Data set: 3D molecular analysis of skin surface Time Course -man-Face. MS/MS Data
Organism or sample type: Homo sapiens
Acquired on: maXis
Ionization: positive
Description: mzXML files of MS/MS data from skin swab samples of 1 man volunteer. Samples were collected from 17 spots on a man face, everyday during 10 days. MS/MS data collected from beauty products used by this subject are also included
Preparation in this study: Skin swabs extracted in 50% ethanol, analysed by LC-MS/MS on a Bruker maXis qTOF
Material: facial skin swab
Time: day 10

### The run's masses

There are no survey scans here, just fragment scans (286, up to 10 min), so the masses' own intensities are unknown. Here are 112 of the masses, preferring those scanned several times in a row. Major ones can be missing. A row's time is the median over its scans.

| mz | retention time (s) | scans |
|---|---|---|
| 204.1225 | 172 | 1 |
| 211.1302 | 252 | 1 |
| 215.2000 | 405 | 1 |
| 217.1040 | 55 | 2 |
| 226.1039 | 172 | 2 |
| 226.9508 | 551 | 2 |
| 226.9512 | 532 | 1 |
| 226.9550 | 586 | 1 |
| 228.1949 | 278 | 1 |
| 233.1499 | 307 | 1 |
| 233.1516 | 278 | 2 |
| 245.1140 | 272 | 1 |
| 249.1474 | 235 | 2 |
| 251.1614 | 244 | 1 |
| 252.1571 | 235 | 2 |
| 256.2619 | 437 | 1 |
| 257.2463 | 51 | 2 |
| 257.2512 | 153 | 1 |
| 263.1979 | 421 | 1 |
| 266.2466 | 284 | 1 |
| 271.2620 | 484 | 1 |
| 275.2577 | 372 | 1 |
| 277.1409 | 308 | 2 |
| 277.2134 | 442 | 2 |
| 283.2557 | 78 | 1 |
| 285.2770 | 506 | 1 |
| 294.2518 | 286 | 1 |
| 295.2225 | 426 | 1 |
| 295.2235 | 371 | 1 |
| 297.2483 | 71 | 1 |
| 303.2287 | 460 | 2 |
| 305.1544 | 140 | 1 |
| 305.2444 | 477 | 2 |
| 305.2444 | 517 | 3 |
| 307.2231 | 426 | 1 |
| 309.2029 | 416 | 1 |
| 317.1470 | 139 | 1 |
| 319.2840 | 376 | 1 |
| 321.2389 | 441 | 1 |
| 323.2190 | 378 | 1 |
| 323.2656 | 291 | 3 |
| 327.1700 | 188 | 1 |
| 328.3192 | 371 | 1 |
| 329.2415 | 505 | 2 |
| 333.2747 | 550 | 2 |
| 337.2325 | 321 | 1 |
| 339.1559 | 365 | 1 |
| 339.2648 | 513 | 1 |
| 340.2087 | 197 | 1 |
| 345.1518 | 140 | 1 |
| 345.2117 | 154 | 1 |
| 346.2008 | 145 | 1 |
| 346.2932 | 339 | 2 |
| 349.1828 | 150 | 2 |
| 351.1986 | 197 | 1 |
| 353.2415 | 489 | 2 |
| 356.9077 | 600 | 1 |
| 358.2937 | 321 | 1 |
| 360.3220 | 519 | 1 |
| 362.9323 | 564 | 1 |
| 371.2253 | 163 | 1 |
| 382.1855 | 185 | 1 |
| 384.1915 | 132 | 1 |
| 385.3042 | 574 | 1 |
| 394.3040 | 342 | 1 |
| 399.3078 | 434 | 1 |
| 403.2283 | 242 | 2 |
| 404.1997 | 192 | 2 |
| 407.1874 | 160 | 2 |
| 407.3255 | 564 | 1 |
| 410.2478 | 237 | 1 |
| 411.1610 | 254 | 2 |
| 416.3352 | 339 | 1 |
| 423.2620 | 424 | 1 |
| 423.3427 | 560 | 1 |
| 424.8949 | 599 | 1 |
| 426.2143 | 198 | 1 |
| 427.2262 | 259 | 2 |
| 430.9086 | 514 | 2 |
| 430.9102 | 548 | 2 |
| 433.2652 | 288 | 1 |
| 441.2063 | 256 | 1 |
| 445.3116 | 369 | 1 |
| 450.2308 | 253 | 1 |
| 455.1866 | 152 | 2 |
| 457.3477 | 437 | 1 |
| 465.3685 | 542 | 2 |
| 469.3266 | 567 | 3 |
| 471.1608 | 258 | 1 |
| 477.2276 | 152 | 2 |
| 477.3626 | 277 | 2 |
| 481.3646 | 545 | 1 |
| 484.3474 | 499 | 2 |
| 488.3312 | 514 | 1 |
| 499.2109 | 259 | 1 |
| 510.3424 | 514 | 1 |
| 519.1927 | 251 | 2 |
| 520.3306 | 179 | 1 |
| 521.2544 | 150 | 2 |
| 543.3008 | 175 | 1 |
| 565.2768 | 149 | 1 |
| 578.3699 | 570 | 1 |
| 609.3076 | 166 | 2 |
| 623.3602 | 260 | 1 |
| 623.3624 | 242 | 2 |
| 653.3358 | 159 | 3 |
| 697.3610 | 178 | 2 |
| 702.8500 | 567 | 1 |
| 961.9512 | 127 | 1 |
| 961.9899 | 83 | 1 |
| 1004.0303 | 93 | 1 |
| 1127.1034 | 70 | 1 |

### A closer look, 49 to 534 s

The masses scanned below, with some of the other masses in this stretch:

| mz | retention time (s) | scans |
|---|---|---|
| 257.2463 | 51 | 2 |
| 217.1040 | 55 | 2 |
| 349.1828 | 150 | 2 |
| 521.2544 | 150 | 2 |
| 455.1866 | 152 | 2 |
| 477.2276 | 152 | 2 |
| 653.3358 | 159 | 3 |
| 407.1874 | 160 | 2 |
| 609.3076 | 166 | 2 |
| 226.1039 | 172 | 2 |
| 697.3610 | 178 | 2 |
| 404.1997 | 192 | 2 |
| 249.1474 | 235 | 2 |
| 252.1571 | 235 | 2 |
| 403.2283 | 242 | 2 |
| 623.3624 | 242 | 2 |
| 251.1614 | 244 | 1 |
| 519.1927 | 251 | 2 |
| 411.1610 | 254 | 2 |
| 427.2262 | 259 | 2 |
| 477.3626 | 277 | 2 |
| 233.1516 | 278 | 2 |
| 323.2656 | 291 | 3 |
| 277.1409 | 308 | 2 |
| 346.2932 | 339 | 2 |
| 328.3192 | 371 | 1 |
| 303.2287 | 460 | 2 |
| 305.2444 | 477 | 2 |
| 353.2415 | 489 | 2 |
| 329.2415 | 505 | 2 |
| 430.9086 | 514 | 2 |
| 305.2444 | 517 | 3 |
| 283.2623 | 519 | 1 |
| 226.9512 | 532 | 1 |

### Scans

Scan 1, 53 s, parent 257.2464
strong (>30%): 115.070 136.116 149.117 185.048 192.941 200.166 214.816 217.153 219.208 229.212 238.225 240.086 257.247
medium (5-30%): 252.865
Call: Ion formula probably C16H33O2+. A better scan would help confirm this. Some main peaks are unassigned, so the spectrum may be mixed.

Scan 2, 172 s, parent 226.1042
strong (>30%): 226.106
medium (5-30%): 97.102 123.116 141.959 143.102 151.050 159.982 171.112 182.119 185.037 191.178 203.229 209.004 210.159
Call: Composition C9H17NNaO4+; not identified further. Another ion of the same compound would help confirm this. Some main peaks are unassigned, so the spectrum may be mixed.

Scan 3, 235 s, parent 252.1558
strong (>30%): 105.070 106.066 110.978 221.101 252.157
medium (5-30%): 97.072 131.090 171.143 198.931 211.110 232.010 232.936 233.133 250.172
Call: Ion formula probably C12H23NNaO3+. Another ion of the same compound would help confirm this.

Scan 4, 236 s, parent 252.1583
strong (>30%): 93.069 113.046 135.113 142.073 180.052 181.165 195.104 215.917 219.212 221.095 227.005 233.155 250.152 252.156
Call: Ion formula probably C12H23NNaO3+. Another ion of the same compound would help confirm this. Some main peaks are unassigned, so the spectrum may be mixed.

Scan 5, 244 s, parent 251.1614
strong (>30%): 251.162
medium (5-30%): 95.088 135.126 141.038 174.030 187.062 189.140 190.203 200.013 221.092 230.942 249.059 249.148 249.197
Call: Ion formula probably C13H24NaO3+. This spectrum alone may not be enough to confirm it.

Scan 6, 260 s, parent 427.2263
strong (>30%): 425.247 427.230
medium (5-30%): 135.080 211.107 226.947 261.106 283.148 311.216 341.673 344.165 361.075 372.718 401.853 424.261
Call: Ion formula probably C21H34F2NaO5+. Another ion of the same compound would help confirm this. Some main peaks are unassigned, so the spectrum may be mixed.

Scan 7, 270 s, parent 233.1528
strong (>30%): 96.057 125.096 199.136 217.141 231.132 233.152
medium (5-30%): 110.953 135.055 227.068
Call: Ion formula probably C13H22NaO2+. Another ion of the same compound would help confirm this.

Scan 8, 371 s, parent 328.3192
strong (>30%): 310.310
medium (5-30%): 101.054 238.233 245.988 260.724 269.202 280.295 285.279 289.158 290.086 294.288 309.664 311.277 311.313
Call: Ion formula probably C20H42NO2+. Estimated probability 0.81.
Peak formulas, by exact mass:
- 310.310 C20H40NO+ (H2O lost)
- 285.279 C18H37O2+ (C2H5N lost)

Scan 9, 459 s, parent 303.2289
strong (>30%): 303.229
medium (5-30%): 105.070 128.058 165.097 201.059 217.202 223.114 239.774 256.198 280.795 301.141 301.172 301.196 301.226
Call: Ion formula probably C18H32NaO2+. Another ion of the same compound would help confirm this.

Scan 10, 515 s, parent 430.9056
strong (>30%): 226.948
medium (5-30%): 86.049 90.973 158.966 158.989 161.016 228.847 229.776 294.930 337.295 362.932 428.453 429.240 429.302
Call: Likely inorganic or metal-containing ion. A better scan would help confirm this. Estimated probability 0.75.

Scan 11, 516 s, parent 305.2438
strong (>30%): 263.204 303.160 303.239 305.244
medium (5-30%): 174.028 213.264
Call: Ion formula probably C18H34NaO2+. Another ion of the same compound would help confirm this.

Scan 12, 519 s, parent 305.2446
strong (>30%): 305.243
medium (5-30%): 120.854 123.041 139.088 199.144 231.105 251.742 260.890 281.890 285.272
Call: Ion formula probably C18H34NaO2+. Another ion of the same compound would help confirm this.

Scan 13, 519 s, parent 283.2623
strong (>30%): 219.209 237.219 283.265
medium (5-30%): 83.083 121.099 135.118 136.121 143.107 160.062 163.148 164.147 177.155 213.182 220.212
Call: Likely the lipid FA 16:1 ethyl ester (C18H34O2, [M+H]+). Some main peaks are unassigned, so the spectrum may be mixed.

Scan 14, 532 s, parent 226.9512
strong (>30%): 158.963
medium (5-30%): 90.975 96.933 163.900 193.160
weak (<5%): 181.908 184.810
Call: Likely salt cluster ion. Estimated probability 0.65.

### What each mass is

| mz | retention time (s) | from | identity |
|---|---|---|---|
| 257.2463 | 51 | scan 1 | tentatively C16H33O2+ (the spectrum may be mixed) |
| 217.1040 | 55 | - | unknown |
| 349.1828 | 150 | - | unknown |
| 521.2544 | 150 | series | probably an ethoxylated polymer, in a series with steps of C2H4O |
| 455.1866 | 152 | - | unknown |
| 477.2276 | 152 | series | probably an ethoxylated polymer, in a series with steps of C2H4O |
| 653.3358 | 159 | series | probably an ethoxylated polymer, in a series with steps of C2H4O |
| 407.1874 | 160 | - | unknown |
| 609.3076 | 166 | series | probably an ethoxylated polymer, in a series with steps of C2H4O |
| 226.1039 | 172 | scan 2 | probably C9H17NNaO4+ (the spectrum may be mixed) |
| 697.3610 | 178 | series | probably an ethoxylated polymer, in a series with steps of C2H4O |
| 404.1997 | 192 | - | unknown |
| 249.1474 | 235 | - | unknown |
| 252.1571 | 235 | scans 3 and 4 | tentatively C12H23NNaO3+ |
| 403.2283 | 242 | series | probably an ethoxylated polymer, in a series with steps of C2H4O |
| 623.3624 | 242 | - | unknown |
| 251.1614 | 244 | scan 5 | tentatively C13H24NaO3+ |
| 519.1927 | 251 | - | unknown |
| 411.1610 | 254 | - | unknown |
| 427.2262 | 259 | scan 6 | tentatively C21H34F2NaO5+ (the spectrum may be mixed) |
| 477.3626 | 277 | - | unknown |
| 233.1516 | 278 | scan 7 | tentatively C13H22NaO2+ |
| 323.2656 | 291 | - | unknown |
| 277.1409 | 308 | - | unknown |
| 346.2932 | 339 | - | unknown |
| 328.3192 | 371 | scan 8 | tentatively C20H42NO2+ |
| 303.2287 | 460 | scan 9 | tentatively C18H32NaO2+ |
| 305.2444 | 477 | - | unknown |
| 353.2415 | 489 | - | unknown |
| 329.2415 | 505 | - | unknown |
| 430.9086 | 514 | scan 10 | probably an inorganic or metal-containing ion |
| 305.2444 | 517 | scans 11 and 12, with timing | probably [M+Na]+ of the molecule that gives 283.2623 (likely FA 16:1 ethyl ester) |
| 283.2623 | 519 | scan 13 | likely FA 16:1 ethyl ester, C18H34O2 [M+H]+ (the spectrum may be mixed) |
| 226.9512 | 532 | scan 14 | probably a salt cluster ion |

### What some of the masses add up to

- At 519 s, 2 masses probably come from one molecule, likely FA 16:1 ethyl ester (C18H34O2): 283.2623 [M+H]+ and 305.2444 [M+Na]+.